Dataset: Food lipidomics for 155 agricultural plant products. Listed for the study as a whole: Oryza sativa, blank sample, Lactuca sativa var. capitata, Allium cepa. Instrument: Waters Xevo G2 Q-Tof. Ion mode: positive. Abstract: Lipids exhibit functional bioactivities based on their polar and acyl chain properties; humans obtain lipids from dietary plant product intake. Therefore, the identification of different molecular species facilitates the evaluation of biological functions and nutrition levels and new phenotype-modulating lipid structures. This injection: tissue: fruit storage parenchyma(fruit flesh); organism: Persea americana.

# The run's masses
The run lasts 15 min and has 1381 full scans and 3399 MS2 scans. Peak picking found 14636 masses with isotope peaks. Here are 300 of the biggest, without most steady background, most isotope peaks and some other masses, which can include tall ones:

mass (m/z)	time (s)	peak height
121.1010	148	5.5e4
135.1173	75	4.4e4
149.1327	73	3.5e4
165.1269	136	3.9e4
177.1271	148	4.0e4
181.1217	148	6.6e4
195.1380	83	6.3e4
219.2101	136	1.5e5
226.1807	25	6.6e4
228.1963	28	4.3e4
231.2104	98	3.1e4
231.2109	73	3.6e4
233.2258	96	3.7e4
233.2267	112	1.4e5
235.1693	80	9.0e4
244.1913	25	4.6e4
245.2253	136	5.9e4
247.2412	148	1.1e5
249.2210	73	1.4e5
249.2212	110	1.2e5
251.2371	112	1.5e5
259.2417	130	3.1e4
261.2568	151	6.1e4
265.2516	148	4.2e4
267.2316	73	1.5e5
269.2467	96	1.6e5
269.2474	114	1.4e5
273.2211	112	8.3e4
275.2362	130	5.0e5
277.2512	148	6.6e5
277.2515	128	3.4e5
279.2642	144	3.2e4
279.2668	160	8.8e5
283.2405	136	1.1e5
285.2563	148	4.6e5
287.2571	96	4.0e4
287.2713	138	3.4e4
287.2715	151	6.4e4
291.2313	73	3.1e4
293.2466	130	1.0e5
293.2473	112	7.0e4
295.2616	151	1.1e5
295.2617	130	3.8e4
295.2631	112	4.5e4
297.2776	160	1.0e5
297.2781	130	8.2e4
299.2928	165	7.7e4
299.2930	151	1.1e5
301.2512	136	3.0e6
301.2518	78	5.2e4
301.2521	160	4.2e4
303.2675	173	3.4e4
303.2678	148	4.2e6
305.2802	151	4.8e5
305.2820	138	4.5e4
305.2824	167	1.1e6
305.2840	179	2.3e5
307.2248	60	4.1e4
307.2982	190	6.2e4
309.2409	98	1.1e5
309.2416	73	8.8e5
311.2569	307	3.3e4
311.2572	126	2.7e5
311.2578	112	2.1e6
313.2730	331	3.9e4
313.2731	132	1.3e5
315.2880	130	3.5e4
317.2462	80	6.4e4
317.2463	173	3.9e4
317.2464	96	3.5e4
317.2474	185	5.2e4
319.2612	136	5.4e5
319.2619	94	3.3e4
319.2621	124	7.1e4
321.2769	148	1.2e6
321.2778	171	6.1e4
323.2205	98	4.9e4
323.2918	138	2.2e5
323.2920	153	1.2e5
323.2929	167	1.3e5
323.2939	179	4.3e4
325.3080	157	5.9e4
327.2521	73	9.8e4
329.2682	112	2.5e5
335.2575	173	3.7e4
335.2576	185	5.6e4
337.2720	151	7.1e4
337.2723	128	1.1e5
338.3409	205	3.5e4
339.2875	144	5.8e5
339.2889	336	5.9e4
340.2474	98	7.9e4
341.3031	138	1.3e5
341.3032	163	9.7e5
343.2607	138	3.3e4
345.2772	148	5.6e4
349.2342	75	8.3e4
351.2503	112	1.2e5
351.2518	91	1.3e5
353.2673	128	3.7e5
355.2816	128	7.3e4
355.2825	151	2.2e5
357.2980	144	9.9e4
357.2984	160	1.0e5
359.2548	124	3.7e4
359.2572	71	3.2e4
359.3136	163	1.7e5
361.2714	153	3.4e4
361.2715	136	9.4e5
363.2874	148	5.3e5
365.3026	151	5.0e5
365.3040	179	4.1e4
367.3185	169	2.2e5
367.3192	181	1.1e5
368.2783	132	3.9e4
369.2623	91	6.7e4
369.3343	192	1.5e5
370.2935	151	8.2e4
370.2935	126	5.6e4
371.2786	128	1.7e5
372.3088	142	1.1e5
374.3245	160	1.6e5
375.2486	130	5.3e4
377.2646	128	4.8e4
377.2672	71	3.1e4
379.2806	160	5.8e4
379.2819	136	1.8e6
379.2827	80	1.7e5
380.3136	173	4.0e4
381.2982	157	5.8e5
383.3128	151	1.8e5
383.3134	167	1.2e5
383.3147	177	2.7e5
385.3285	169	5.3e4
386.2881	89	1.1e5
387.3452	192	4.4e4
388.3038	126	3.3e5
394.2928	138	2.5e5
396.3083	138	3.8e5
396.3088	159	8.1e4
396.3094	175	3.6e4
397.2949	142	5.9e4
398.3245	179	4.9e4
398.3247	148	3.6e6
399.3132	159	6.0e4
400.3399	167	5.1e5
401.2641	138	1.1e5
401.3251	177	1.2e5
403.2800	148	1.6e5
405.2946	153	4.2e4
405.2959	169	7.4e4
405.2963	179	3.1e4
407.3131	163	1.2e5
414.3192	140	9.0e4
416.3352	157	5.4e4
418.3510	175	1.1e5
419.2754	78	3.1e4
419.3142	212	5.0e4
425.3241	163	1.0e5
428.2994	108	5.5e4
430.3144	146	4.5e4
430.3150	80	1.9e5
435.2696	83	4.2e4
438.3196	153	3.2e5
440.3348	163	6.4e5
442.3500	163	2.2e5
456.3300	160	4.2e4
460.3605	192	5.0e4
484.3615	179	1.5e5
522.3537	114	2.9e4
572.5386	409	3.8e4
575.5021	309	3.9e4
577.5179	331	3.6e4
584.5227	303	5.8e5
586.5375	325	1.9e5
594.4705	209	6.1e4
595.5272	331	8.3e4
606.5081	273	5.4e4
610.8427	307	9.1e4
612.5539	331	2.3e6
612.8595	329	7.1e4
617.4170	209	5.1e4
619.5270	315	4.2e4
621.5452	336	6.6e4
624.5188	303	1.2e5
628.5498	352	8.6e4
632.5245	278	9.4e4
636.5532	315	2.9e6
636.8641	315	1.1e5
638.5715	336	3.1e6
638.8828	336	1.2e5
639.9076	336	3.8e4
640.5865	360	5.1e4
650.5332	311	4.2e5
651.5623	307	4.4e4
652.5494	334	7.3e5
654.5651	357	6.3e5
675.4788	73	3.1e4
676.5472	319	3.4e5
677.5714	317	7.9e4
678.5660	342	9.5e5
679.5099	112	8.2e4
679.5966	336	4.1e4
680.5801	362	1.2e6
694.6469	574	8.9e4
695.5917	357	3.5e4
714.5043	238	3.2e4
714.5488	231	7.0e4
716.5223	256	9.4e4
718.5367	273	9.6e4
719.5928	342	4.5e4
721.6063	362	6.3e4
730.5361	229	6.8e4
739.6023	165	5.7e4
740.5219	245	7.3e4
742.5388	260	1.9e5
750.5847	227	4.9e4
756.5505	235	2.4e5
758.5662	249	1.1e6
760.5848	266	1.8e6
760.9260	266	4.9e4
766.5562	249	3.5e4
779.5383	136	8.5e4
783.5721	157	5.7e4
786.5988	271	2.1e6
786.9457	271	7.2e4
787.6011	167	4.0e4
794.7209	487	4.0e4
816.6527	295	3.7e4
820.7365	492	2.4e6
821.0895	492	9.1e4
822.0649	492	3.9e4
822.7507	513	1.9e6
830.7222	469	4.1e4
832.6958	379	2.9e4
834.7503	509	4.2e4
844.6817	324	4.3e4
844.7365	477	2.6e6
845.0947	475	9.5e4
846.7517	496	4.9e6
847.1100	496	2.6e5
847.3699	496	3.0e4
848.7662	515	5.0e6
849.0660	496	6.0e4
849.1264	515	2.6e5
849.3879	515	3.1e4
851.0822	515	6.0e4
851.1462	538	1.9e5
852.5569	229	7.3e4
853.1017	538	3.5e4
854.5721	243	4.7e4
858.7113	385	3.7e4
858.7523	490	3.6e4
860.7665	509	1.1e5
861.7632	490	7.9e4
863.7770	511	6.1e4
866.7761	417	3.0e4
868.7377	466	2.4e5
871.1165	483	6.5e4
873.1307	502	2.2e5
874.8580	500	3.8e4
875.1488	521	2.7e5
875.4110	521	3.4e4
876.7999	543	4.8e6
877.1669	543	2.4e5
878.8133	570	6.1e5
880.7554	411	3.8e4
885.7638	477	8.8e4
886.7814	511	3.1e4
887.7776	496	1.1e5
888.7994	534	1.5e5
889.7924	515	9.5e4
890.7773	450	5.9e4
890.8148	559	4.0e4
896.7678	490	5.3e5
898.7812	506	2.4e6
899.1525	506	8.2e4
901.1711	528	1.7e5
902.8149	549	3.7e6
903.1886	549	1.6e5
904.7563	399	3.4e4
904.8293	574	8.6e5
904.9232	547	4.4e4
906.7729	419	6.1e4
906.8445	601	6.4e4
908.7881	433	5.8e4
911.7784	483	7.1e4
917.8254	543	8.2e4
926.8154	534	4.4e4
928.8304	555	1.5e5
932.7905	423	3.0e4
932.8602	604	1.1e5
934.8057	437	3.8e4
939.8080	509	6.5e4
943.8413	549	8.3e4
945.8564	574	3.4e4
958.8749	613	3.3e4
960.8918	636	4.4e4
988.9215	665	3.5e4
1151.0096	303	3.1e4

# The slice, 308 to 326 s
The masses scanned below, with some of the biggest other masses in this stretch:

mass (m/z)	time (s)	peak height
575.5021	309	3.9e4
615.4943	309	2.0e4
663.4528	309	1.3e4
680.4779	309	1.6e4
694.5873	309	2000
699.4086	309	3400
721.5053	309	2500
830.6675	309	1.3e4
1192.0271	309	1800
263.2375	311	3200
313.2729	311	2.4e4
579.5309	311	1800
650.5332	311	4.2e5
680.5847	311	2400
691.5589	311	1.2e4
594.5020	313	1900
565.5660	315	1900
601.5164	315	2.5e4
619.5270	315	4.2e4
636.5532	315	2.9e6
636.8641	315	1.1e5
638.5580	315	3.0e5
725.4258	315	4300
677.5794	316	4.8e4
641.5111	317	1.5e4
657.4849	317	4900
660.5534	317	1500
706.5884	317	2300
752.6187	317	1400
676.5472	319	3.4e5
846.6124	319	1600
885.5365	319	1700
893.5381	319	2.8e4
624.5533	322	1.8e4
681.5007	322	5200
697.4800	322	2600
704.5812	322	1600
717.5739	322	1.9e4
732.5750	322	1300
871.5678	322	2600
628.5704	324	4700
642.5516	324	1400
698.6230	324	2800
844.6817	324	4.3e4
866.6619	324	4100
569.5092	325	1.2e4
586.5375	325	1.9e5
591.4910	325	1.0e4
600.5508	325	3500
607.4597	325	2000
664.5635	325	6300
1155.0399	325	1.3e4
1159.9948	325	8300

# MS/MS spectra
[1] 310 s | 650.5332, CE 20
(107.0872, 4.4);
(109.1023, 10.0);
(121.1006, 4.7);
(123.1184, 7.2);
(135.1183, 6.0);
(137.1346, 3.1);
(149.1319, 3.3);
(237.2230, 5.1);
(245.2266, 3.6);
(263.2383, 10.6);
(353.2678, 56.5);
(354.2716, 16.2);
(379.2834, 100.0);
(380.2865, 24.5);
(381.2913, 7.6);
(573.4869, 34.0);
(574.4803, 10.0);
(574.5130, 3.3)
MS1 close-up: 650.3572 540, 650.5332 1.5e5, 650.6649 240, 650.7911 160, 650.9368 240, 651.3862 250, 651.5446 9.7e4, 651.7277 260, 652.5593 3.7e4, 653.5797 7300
Ion formula probably C39H72NO6+.
Peak formulas, by exact mass:
- 263.2383 = C18H31O+
- 353.2678 = C21H37O4+
- 379.2834 = C23H39O4+
- 573.4869 = C37H65O4+ (loss of C2H7NO2)
- 574.4803 = C36H64NO4+ (loss of C3H8O2)

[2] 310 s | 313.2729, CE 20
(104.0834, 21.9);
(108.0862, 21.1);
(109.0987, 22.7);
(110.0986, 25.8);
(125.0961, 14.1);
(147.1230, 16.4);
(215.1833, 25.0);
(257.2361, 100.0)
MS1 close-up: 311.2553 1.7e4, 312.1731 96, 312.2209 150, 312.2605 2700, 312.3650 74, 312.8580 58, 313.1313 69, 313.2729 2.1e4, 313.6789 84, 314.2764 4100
Ion formula C19H37O3+; adduct and structure open. May be an in-source fragment. Some main peaks are unassigned, so the spectrum may be mixed.

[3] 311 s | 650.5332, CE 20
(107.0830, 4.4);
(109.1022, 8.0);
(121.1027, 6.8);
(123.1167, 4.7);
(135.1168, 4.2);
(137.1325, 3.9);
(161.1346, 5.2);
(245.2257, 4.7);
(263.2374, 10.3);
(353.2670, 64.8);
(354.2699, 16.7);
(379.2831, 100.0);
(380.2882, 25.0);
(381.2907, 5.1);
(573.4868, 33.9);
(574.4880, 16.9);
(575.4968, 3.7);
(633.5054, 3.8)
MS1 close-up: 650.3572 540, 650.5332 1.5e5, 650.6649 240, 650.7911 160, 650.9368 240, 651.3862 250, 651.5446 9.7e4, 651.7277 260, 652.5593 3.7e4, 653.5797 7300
Ion formula probably C39H72NO6+.
Peak formulas, by exact mass:
- 109.1022 = C8H13+
- 245.2257 = C18H29+
- 263.2374 = C18H31O+
- 353.2670 = C21H37O4+
- 379.2831 = C23H39O4+
- 573.4868 = C37H65O4+ (loss of C2H7NO2)

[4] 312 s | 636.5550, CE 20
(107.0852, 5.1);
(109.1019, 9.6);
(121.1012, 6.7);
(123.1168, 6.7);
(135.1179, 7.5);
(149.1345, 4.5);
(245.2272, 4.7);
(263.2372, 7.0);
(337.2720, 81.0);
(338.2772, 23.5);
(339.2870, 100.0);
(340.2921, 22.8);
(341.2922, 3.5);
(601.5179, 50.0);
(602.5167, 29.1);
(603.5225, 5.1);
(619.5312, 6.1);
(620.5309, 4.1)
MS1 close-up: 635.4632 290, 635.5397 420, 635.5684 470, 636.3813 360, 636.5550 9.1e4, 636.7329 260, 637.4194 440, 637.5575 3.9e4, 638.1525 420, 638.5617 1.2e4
Ion formula C39H74NO5+; adduct and structure open. Estimated probability 1.00. Class: Glycerolipids.
Peak formulas, by exact mass:
- 107.0852 = C8H11+
- 109.1019 = C8H13+
- 245.2272 = C18H29+
- 263.2372 = C18H31O+
- 337.2720 = C21H37O3+
- 601.5179 = C39H69O4+ (loss of H2O + NH3)
- 602.5167 = C38H68NO4+
- 619.5312 = C39H71O5+ (loss of NH3)

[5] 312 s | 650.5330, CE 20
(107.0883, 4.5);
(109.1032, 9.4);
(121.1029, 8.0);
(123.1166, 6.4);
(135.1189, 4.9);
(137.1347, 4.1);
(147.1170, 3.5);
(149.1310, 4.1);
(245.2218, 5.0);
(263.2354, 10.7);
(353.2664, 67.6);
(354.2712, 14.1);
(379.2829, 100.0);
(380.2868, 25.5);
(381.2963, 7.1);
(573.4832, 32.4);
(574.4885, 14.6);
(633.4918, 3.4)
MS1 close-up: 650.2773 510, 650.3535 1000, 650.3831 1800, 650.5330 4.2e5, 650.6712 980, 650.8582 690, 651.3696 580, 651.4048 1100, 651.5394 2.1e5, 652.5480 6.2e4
Ion formula probably C39H72NO6+.
Peak formulas, by exact mass:
- 263.2354 = C18H31O+
- 353.2664 = C21H37O4+
- 379.2829 = C23H39O4+

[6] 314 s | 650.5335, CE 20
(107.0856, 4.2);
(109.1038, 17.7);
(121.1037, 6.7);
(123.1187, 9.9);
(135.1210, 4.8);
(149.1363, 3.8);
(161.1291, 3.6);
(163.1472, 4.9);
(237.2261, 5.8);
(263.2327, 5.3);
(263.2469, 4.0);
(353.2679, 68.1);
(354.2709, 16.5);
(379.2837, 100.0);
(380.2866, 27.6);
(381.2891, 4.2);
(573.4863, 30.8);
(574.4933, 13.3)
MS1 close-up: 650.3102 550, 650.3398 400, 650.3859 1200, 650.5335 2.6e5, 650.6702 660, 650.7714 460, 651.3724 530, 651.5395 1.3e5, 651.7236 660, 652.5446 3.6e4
Ion formula probably C39H72NO6+.
Peak formulas, by exact mass:
- 107.0856 = C8H11+
- 163.1472 = C12H19+
- 353.2679 = C21H37O4+
- 379.2837 = C23H39O4+
- 573.4863 = C37H65O4+ (loss of C2H7NO2)
- 574.4933 = C37H66O4+•

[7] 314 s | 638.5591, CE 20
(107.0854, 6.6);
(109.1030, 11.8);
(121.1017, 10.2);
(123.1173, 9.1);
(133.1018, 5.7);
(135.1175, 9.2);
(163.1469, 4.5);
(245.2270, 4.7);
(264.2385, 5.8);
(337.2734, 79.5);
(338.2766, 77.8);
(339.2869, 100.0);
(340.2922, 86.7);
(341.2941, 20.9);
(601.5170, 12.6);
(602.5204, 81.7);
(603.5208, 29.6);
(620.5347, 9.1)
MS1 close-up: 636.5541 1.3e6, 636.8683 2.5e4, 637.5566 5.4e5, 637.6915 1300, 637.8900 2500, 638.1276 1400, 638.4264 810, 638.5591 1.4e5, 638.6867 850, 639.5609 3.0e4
Ion formula probably C39H74NO5+. The selected precursor is its M+2 isotope peak.

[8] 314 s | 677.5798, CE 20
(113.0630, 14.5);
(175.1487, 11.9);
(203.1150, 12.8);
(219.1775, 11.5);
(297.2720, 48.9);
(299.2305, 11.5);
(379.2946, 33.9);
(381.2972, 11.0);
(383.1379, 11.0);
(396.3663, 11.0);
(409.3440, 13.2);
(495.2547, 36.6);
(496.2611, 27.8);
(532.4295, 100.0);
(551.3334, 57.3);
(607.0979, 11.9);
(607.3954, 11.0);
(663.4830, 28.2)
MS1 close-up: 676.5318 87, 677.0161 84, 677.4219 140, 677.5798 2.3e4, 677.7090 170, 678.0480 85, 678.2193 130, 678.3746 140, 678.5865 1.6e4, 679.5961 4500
Ion formula probably C41H77N2O5+. Another ion of the same compound would help confirm this. Some main peaks are unassigned, so the spectrum may be mixed.

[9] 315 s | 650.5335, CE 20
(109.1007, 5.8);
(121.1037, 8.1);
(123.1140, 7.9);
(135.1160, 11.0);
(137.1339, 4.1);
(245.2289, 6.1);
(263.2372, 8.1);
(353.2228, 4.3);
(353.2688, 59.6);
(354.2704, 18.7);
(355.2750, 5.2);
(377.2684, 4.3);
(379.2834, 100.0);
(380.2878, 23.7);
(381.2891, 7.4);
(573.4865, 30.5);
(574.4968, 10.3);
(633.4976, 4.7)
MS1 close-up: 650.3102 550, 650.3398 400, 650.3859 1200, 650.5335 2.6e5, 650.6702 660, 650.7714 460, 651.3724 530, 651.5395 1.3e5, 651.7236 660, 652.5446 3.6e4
Ion formula probably C39H72NO6+.
Peak formulas, by exact mass:
- 109.1007 = C8H13+
- 263.2372 = C18H31O+
- 353.2688 = C21H37O4+
- 377.2684 = C23H37O4+
- 379.2834 = C23H39O4+
- 573.4865 = C37H65O4+ (loss of C2H7NO2)
- 574.4968 = C37H66O4+•

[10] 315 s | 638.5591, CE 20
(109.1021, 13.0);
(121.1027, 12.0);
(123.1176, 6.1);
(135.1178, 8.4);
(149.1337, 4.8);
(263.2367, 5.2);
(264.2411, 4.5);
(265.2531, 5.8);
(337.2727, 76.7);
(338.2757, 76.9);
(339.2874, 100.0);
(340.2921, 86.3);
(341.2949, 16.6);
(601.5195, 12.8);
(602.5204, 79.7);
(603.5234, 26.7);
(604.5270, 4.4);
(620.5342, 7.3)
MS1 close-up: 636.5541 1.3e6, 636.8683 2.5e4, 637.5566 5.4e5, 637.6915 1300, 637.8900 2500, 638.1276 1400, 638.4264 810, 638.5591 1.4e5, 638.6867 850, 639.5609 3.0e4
Ion formula probably C39H74NO5+. The selected precursor is its M+2 isotope peak.

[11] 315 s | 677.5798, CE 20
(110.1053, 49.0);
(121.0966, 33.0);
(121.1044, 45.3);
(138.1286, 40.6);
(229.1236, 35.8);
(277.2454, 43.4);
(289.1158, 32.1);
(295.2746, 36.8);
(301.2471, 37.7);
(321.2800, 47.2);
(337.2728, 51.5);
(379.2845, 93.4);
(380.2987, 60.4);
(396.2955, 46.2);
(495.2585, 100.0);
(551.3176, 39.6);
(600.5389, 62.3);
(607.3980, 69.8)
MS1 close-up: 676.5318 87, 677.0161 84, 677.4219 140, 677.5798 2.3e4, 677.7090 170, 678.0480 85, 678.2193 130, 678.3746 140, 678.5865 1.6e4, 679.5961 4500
Ion formula probably C41H77N2O5+. Another ion of the same compound would help confirm this.

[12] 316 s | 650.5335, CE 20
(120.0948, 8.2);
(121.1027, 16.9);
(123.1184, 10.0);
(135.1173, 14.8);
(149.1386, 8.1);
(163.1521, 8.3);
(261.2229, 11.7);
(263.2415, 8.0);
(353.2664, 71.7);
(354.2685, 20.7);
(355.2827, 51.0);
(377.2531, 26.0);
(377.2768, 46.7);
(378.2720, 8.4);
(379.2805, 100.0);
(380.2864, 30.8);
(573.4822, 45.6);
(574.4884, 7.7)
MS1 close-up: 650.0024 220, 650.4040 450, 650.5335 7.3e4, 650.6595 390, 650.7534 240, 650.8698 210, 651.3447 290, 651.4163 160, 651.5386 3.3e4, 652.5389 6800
Ion formula probably C39H72NO6+. This scan alone may not settle the call.

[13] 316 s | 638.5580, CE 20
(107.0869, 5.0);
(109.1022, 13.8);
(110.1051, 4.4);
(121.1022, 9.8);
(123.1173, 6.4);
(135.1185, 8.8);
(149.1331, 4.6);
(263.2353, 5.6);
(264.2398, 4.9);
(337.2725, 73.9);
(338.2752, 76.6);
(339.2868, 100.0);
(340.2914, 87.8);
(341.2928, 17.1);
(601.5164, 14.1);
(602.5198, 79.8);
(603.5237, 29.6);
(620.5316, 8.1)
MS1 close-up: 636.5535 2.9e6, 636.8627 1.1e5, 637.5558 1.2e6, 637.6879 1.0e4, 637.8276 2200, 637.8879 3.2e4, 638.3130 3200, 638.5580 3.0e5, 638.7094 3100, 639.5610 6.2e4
Small ions: 109.1022 C8H13+. No confident formula. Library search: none.

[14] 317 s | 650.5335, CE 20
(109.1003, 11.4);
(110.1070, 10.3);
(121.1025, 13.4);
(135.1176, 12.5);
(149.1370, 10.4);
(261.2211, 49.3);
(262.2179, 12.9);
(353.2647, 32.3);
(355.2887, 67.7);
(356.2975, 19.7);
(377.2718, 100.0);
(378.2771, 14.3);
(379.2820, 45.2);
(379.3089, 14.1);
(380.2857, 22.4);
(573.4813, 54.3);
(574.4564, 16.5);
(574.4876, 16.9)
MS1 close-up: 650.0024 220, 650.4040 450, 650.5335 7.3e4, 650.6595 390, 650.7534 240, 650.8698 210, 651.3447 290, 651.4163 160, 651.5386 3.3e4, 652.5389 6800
Ion formula probably C39H72NO6+. This scan alone may not settle the call.

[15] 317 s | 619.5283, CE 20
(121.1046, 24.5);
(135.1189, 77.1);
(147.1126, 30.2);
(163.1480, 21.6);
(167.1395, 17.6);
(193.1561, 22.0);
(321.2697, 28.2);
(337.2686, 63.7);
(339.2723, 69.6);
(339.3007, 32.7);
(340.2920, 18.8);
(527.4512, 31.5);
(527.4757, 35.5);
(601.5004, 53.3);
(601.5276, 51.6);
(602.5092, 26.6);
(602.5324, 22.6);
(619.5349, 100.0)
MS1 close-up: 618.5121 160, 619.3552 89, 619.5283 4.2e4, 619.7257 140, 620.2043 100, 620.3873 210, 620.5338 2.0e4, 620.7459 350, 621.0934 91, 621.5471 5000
Appears at about the same time as scan 4, and the two masses fit one molecule, C39H70O5, as [M+NH4]+ there and [M+H]+ here. Without that clue: Small ions: 163.1480 C12H19+, 147.1126 C6H15N2O2+. No confident formula. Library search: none.

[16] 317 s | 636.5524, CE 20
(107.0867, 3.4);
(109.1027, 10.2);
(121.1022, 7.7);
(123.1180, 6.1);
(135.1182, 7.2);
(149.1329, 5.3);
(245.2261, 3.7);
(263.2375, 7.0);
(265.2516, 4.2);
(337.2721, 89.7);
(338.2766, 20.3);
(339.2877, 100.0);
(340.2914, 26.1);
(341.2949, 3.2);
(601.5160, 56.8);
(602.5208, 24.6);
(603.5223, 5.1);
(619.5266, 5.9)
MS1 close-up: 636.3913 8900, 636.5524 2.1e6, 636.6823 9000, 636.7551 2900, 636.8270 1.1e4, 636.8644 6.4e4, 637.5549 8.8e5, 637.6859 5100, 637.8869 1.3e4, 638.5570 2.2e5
The fragments point to diacylglycerol: DG 18:1_18:2, C39H70O5, [M+NH4]+.
Peak formulas, by exact mass:
- 149.1329 = C11H17+
- 263.2375 = C18H31O+
- 265.2516 = C18H33O+
- 337.2721 = C21H37O3+
- 339.2877 = C21H39O3+
- 601.5160 = C39H69O4+ (loss of H2O + NH3)
- 619.5266 = C39H71O5+ (loss of NH3)

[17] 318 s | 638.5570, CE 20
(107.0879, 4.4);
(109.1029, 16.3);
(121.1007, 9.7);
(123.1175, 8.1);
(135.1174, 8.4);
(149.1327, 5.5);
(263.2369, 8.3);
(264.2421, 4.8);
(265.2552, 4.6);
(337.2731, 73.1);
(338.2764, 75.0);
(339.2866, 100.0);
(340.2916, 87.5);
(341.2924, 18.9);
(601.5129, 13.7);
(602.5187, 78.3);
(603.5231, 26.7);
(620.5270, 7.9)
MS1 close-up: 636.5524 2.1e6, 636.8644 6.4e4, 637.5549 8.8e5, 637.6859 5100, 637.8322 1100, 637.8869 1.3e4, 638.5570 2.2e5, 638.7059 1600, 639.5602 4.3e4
Small ions: 149.1327 C11H17+. No confident formula. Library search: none.

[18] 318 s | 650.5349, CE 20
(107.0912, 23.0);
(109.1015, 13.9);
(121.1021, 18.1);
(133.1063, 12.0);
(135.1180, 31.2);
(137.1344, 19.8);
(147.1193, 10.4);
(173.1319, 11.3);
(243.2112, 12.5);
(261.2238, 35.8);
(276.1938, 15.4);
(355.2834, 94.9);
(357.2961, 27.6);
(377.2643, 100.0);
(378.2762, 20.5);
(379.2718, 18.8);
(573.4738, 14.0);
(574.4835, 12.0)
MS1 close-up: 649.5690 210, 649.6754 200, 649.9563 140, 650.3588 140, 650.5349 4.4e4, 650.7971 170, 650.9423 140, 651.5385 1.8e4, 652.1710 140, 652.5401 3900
Ion formula probably C39H72NO6+.

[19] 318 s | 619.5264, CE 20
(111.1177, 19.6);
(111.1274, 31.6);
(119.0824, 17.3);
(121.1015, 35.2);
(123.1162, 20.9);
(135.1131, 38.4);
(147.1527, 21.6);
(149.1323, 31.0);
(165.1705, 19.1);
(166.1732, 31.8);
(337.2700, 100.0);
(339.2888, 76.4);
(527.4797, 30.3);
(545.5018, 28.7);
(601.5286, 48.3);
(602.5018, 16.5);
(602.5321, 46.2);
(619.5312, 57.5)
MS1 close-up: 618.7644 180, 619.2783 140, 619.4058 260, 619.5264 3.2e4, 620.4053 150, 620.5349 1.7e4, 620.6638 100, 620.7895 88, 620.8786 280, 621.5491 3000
Comes out with scan 16, and together they fit one molecule, C39H70O5, as [M+NH4]+ there and [M+H]+ here. That would make the ion C39H71O5+.

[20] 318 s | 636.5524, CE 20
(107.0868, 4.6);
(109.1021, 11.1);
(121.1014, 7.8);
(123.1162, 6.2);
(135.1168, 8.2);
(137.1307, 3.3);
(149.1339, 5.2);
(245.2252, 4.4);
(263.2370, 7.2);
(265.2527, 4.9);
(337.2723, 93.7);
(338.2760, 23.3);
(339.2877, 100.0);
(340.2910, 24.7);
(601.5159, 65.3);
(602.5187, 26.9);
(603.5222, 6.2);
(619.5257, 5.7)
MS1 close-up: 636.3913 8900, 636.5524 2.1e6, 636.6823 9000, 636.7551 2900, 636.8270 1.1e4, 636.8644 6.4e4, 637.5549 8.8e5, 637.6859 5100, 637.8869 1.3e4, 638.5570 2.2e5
[M+NH4]+ of DG 18:1_18:2, C39H70O5 (rule-based lipid annotation).
Peak formulas, by exact mass:
- 109.1021 = C8H13+
- 245.2252 = C18H29+
- 263.2370 = C18H31O+
- 265.2527 = C18H33O+
- 337.2723 = C21H37O3+
- 339.2877 = C21H39O3+
- 601.5159 = C39H69O4+ (loss of H2O + NH3)
- 619.5257 = C39H71O5+ (loss of NH3)

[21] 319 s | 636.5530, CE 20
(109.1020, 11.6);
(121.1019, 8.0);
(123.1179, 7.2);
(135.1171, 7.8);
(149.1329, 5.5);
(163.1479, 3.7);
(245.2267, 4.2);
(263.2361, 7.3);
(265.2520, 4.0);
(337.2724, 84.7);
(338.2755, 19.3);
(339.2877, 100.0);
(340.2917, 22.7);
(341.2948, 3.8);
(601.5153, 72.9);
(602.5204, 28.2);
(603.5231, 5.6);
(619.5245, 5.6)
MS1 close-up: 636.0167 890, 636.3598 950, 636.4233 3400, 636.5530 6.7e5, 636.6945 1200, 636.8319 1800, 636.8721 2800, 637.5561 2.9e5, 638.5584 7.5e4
The fragments point to diacylglycerol: DG 18:1_18:2, C39H70O5, [M+NH4]+.
Peak formulas, by exact mass:
- 109.1020 = C8H13+
- 149.1329 = C11H17+
- 245.2267 = C18H29+
- 263.2361 = C18H31O+
- 337.2724 = C21H37O3+
- 339.2877 = C21H39O3+
- 601.5153 = C39H69O4+ (loss of H2O + NH3)

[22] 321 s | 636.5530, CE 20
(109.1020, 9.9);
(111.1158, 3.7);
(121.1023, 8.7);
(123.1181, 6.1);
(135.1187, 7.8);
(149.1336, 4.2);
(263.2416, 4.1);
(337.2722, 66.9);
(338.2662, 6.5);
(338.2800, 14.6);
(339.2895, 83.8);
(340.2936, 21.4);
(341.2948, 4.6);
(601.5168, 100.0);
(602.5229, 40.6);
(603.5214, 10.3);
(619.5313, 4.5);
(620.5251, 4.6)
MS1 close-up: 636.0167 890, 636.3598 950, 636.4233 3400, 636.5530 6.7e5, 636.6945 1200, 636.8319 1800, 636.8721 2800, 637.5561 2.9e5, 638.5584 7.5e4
diacylglycerol; DG 18:1_18:2; C39H70O5; [M+NH4]+.
Peak formulas, by exact mass:
- 109.1020 = C8H13+
- 337.2722 = C21H37O3+
- 339.2895 = C21H39O3+
- 601.5168 = C39H69O4+ (loss of H2O + NH3)
- 619.5313 = C39H71O5+ (loss of NH3)
- 620.5251 = C38H70NO5+ (loss of CH4)

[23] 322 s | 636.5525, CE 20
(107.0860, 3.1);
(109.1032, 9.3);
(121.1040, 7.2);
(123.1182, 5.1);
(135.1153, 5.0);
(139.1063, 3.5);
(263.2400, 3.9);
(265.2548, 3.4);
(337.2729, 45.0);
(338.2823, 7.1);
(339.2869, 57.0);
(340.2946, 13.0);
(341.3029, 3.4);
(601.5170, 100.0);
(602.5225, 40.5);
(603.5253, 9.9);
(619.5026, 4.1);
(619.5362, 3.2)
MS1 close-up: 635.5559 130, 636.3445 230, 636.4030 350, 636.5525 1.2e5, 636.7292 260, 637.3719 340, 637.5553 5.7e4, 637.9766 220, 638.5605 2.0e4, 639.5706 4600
DG 18:1_18:2, C39H70O5, [M+NH4]+; diacylglycerol by its class-specific fragments.
Peak formulas, by exact mass:
- 337.2729 = C21H37O3+
- 601.5170 = C39H69O4+ (loss of H2O + NH3)

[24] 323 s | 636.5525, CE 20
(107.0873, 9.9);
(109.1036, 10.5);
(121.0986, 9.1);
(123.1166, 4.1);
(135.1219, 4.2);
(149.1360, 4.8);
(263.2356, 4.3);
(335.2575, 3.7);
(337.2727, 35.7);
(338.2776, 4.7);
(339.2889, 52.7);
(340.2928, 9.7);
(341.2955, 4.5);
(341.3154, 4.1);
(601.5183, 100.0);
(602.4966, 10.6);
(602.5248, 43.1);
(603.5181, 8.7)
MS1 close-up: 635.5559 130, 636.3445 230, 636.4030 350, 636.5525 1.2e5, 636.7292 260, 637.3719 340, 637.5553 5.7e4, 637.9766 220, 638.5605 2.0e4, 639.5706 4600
DG 18:1_18:2, C39H70O5, [M+NH4]+; diacylglycerol by its class-specific fragments.
Peak formulas, by exact mass:
- 263.2356 = C18H31O+
- 337.2727 = C21H37O3+
- 339.2889 = C21H39O3+
- 601.5183 = C39H69O4+ (loss of H2O + NH3)
- 602.5248 = C39H70O4+•

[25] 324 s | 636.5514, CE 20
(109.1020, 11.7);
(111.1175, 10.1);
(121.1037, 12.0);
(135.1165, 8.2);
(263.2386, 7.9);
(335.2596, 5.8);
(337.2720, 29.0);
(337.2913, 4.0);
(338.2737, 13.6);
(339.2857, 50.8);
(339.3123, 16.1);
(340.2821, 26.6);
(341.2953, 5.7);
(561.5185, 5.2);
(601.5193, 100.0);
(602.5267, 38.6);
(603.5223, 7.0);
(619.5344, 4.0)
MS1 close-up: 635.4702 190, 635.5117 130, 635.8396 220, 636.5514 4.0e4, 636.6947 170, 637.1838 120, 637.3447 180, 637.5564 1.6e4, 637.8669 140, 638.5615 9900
Ion C39H74NO5+, likely [M+NH4]+ of C39H70O5; structure open. Estimated probability 0.95.
Peak formulas, by exact mass:
- 109.1020 = C8H13+
- 111.1175 = C8H15+
- 263.2386 = C18H31O+
- 335.2596 = C21H35O3+
- 337.2720 = C21H37O3+
- 601.5193 = C39H69O4+ (loss of H2O + NH3)
- 602.5267 = C39H70O4+•

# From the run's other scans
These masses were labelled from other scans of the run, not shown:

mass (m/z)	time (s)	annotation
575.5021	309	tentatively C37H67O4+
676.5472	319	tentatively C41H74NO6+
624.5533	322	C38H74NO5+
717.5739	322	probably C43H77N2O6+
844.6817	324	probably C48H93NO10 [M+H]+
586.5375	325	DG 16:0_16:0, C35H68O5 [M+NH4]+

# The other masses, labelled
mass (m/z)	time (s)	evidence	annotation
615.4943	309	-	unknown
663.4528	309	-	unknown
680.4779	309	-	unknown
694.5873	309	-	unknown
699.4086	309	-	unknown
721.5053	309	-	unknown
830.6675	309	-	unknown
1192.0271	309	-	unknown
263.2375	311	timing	probably an in-source fragment of the molecule that gives 650.5332 (tentatively C39H72NO6+)
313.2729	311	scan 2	probably C19H37O3+ (the spectrum may be mixed)
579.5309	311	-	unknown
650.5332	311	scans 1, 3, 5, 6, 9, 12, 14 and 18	tentatively C39H72NO6+
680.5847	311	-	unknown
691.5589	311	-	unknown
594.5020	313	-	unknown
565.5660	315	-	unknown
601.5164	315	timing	probably [M+H-H2O]+ of the molecule that gives 636.5532 (DG 18:1_18:2)
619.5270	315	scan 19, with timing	probably [M+H]+ of the molecule that gives 636.5532 (DG 18:1_18:2)
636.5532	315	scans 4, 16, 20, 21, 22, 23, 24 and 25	DG 18:1_18:2, C39H70O5 [M+NH4]+
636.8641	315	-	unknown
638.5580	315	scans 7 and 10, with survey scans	probably an isotope peak of 636.5532
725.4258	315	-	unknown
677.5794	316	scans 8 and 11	tentatively C41H77N2O5+ (the spectrum may be mixed)
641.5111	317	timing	probably [M+Na]+ of the molecule that gives 636.5532 (DG 18:1_18:2)
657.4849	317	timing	probably [M+K]+ of the molecule that gives 636.5532 (DG 18:1_18:2)
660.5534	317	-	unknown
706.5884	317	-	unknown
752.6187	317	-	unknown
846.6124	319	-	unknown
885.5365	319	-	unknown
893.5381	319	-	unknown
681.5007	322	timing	probably [M+Na]+ of the molecule that gives 676.5472 (tentatively C41H70O6)
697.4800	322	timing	probably [M+K]+ of the molecule that gives 676.5472 (tentatively C41H70O6)
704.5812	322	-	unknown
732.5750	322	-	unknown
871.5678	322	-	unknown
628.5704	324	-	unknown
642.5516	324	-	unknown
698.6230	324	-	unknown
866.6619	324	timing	probably [M+Na]+ of the molecule that gives 844.6817 (C48H93NO10)
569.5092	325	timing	probably [M+H]+ of the molecule that gives 586.5375 (DG 16:0_16:0)
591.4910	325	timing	probably [M+Na]+ of the molecule that gives 586.5375 (DG 16:0_16:0)
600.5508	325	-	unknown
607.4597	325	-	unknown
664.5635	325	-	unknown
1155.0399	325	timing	probably [2M+NH4]+ of the molecule that gives 586.5375 (DG 16:0_16:0)
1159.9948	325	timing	probably [2M+Na]+ of the molecule that gives 586.5375 (DG 16:0_16:0)

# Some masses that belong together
- At 315 s, 5 masses probably come from one molecule, DG 18:1_18:2 (C39H70O5): 636.5532 [M+NH4]+, 619.5270 [M+H]+, 641.5111 [M+Na]+, 657.4849 [M+K]+ and 601.5164 [M+H-H2O]+.
- At 319 s, 3 masses probably come from one molecule, C41H70O6: 676.5472 [M+NH4]+, 681.5007 [M+Na]+ and 697.4800 [M+K]+.
- At 324 s, 2 masses probably come from one molecule, C48H93NO10: 844.6817 [M+H]+ and 866.6619 [M+Na]+.
- At 325 s, 5 masses probably come from one molecule, DG 16:0_16:0 (C35H68O5): 586.5375 [M+NH4]+, 569.5092 [M+H]+, 591.4910 [M+Na]+, 1159.9948 [2M+Na]+ and 1155.0399 [2M+NH4]+.